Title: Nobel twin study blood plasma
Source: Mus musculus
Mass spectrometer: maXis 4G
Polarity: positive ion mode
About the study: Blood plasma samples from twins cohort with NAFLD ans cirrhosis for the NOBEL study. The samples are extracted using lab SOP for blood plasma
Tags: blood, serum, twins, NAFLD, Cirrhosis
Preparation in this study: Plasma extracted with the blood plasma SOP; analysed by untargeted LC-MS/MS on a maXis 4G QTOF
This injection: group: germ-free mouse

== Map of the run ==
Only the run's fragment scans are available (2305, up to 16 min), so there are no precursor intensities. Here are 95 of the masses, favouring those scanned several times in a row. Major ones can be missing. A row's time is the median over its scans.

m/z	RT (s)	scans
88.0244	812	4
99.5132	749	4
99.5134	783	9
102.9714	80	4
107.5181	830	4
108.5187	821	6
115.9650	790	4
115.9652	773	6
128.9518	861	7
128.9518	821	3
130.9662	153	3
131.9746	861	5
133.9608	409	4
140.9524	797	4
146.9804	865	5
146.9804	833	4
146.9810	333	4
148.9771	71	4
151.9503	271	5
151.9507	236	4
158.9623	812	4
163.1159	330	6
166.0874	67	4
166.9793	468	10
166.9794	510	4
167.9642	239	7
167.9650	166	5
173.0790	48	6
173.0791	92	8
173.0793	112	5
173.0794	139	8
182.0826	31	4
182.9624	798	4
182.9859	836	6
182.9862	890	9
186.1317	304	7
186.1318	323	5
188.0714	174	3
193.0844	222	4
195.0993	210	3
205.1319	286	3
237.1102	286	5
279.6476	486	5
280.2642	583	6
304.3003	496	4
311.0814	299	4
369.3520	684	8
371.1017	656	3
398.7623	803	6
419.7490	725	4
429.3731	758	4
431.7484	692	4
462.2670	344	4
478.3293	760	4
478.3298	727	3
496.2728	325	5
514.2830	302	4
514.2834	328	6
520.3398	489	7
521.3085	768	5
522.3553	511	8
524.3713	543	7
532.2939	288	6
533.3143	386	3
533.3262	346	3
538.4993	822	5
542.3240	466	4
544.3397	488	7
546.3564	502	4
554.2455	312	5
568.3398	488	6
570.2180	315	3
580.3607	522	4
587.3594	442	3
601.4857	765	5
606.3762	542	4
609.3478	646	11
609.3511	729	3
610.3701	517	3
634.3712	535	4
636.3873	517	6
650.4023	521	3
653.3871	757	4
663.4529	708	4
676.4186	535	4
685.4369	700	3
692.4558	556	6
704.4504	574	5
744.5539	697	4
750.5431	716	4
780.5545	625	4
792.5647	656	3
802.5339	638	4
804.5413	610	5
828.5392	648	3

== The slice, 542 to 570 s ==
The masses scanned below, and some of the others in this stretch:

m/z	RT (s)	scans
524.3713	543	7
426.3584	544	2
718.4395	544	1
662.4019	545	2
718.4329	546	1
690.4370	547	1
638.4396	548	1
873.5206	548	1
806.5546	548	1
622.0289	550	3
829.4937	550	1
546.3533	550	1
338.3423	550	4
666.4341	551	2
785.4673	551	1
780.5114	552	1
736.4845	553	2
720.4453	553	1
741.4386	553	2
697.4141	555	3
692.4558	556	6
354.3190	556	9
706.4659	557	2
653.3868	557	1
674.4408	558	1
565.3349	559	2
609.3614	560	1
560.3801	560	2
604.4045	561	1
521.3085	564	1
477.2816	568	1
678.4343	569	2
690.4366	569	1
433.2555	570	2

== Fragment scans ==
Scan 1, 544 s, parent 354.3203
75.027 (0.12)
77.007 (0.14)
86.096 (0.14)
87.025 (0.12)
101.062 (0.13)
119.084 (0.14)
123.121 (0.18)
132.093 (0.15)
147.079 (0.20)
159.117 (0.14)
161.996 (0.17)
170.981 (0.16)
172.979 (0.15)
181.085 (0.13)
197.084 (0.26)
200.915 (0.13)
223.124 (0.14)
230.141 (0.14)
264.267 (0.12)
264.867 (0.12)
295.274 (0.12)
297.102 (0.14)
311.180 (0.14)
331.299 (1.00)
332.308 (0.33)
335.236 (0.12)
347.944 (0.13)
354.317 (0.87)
No confident match or formula.

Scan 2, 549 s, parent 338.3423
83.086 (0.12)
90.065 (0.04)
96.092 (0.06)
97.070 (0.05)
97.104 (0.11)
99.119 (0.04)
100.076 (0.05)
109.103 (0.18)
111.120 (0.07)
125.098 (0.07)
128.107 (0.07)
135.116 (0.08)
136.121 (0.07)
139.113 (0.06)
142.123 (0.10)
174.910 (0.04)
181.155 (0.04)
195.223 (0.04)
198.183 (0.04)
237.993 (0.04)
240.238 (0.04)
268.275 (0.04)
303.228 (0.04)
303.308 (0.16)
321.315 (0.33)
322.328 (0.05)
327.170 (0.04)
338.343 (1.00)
Probably FA 22:1 amide, C22H43NO, as [M+H]+.

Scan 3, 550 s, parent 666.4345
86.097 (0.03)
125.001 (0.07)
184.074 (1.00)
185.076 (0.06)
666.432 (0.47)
Best ion formula, uncertain: C33H65NO10P+. A better scan would help confirm this.

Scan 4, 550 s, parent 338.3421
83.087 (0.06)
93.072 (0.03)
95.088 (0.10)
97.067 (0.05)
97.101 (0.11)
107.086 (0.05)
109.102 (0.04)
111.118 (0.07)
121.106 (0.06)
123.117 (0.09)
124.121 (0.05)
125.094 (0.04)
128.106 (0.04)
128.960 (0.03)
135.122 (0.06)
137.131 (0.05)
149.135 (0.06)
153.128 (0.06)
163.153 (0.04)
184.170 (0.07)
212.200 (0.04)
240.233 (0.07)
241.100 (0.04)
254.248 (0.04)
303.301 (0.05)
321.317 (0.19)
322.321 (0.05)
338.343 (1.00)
Ion formula C22H44NO+; adduct and structure open.

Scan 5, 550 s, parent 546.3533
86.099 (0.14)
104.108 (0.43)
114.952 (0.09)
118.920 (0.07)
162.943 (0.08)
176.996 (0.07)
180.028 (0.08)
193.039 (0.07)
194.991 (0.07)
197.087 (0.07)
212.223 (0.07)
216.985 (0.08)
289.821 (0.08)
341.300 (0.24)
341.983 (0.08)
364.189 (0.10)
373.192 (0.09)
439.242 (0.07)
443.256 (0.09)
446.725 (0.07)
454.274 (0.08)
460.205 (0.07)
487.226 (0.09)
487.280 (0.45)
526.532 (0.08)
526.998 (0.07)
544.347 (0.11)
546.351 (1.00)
A weak lead: LPC 18:0, C26H54NO7P, [M+Na]+.

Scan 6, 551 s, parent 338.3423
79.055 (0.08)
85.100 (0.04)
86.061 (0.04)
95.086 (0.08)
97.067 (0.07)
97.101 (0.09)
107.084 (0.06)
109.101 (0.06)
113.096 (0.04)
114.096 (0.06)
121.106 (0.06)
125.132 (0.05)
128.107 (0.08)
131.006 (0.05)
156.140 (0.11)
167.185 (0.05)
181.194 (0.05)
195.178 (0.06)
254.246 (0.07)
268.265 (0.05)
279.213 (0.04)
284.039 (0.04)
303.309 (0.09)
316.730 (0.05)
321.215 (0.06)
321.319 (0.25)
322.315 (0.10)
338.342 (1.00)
Ion formula C22H44NO+; adduct and structure open.

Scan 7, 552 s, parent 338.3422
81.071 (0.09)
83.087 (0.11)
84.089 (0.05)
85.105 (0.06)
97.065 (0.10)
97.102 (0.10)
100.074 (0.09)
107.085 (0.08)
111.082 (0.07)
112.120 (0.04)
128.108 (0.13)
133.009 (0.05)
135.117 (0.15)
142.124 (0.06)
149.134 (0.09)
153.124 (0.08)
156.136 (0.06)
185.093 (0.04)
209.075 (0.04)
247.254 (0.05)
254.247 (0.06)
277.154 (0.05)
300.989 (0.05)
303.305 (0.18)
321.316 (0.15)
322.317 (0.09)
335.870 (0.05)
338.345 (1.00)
Mass differences fit NH3 to 321.316, H2O + NH3 to 303.305. Formula candidates: C22H44NO+, score 0.89. Top candidate: [M+H]+ of C22H43NO. If C22H44NO+: assigned ions: 321.316 C22H41O+, 303.305 C22H39+, 254.247 C16H32NO+, 135.117 C10H15+, 107.085 C8H11+, 97.102 C7H13+, 97.065 C6H9O+, 81.071 C6H9+.

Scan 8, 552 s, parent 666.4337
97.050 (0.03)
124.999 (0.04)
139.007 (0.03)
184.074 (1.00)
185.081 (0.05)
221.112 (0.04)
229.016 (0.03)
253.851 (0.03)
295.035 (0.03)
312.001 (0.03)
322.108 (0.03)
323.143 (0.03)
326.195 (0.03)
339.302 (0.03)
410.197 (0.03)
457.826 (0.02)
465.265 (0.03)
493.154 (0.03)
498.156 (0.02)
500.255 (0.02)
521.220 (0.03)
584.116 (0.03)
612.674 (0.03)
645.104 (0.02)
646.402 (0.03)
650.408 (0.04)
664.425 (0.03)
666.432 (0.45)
Likely formula C33H64NO10P ([M+H]+, ion C33H65NO10P+). (p = 0.83).
Fragment ions:
  666.432: precursor
  185.081: C9H13O4+
  184.074: C5H15NO4P+

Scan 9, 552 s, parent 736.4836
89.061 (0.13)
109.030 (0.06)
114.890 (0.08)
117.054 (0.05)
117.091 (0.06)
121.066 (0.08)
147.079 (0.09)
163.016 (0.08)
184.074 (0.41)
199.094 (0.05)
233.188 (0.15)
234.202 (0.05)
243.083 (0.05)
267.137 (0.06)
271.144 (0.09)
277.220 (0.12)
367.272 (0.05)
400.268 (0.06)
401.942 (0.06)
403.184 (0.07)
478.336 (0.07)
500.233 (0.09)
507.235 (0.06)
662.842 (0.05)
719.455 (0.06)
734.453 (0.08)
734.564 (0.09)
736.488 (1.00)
Mass differences fit NH3 to 719.455.

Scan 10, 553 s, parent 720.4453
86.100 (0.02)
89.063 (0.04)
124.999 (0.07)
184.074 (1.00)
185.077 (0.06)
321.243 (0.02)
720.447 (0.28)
Probably PC 28:3;O3, C36H66NO11P, as [M+H]+. (p = 0.70).
Fragment ions:
  720.447: precursor
  184.074: C5H15NO4P+
  124.999: C2H6O4P+

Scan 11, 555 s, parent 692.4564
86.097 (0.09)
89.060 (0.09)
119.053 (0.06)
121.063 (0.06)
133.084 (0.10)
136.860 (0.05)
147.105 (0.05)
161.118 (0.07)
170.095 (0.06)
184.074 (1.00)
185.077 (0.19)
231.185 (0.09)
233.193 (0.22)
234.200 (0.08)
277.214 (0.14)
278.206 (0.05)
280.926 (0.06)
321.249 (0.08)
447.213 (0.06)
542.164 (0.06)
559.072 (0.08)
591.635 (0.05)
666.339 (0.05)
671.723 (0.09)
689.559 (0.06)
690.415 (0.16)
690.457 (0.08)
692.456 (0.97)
Unassigned.

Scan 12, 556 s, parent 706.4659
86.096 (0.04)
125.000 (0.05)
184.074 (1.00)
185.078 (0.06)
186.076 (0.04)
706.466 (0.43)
Ion formula C36H69NO10P+; adduct and structure open. (p = 0.98).
Fragment ions:
  706.466: precursor
  184.074: C5H15NO4P+
  125.000: C2H6O4P+

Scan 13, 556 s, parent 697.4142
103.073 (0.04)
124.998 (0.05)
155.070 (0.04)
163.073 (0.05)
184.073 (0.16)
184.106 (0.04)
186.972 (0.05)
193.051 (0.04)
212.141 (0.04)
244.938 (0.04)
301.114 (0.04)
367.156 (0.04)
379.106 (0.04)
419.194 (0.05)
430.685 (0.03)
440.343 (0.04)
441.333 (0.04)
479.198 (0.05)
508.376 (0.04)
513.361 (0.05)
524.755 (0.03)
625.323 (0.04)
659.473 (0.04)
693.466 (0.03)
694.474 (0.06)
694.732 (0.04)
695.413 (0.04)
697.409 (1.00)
Unknown.

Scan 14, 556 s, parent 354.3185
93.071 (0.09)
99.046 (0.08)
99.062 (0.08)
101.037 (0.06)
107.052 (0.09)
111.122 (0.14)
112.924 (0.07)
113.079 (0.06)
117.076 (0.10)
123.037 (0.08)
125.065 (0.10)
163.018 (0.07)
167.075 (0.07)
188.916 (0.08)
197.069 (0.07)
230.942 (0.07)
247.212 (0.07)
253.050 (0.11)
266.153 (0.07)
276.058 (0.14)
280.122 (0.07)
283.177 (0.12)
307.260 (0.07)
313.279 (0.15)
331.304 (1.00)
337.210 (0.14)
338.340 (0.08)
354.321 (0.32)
Unassigned.

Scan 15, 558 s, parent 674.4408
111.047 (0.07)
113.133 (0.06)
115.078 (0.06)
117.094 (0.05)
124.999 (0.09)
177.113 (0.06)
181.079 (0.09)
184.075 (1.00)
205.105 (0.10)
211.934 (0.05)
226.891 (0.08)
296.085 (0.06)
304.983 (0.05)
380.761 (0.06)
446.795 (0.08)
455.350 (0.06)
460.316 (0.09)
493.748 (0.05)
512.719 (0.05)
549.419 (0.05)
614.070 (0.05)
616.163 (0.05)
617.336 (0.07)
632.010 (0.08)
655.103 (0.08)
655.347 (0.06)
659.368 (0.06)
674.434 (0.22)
Probably PS 29:1, C35H66NO10P, as [M+H-H2O]+. (p = 0.75).
Fragment ions:
  674.434: precursor
  455.350: C23H52O6P+
  184.075: C12H10NO+
  124.999: C2H6O4P+
  113.133: C8H17+

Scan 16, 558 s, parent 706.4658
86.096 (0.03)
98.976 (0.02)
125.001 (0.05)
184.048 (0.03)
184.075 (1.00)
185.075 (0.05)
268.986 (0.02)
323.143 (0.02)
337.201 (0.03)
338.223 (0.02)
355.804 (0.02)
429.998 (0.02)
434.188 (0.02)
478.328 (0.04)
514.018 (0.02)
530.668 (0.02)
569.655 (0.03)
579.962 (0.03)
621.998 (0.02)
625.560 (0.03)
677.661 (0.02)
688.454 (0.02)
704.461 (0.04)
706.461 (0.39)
Likely formula C36H68NO10P ([M+H]+, ion C36H69NO10P+). A better scan would help confirm this. (p = 0.78).
Fragment ions:
  706.461: precursor
  184.075: C12H10NO+

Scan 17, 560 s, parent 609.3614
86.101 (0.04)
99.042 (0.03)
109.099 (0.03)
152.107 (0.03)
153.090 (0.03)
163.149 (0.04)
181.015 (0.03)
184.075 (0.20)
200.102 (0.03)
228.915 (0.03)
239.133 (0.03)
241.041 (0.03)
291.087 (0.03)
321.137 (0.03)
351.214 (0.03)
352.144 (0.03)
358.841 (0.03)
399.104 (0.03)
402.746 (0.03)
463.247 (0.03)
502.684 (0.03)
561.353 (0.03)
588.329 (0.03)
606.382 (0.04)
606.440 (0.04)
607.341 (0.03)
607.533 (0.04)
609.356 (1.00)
Unknown.

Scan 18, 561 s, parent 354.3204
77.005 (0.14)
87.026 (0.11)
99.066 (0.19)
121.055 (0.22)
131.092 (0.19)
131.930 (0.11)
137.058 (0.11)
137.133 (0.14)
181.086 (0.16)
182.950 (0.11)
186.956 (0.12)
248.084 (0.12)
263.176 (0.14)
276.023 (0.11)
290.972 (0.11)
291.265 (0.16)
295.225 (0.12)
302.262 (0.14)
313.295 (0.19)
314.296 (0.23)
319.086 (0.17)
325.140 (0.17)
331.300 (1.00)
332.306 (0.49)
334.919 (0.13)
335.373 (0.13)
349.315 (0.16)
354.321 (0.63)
No annotation.

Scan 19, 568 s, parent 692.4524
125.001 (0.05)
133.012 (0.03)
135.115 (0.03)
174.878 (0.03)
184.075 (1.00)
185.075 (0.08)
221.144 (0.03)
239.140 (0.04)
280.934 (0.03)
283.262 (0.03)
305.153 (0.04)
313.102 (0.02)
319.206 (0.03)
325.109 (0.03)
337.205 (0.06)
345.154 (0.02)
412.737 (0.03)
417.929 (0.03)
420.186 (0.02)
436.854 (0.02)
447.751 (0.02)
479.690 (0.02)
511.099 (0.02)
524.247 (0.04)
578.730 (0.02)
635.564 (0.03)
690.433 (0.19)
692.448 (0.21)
Best ion formula, uncertain: C35H67NO10P+.
Fragment ions:
  692.448: precursor
  305.153: C21H21O2+
  184.075: C12H10NO+

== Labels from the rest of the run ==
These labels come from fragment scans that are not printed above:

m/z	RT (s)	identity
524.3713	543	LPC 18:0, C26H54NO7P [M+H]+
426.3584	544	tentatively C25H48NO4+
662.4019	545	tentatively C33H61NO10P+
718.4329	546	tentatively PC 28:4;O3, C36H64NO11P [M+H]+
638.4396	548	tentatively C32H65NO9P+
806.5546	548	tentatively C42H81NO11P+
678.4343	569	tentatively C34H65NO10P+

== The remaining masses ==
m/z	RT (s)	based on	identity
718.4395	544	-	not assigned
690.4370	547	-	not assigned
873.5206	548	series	likely a PEG-type polymer or detergent, one of a series with steps of C2H4O
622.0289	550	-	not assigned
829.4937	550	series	likely a PEG-type polymer or detergent, one of a series with steps of C2H4O
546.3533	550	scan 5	tentatively LPC 18:0, C26H54NO7P [M+Na]+
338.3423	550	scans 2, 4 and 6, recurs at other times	likely FA 22:1 amide, C22H43NO [M+H]+, usually a lab contaminant (perhaps background, or a peak's tail)
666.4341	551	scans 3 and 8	probably C33H64NO10P [M+H]+
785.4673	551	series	likely a PEG-type polymer or detergent, one of a series with steps of C2H4O
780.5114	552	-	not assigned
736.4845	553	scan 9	not assigned
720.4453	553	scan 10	likely PC 28:3;O3, C36H66NO11P [M+H]+
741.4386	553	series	likely a PEG-type polymer or detergent, one of a series with steps of C2H4O
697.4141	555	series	likely a PEG-type polymer or detergent, one of a series with steps of C2H4O
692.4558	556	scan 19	tentatively C35H67NO10P+
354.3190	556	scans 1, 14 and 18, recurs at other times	not assigned (perhaps background, or a peak's tail)
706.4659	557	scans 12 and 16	probably C36H68NO10P [M+H]+
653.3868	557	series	likely a PEG-type polymer or detergent, one of a series with steps of C2H4O
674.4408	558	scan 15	likely PS 29:1, C35H66NO10P [M+H-H2O]+
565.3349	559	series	likely a PEG-type polymer or detergent, one of a series with steps of C2H4O
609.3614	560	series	likely a PEG-type polymer or detergent, one of a series with steps of C2H4O
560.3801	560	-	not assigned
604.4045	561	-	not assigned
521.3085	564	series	likely a PEG-type polymer or detergent, one of a series with steps of C2H4O
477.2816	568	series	likely a PEG-type polymer or detergent, one of a series with steps of C2H4O
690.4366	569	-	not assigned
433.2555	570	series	likely a PEG-type polymer or detergent, one of a series with steps of C2H4O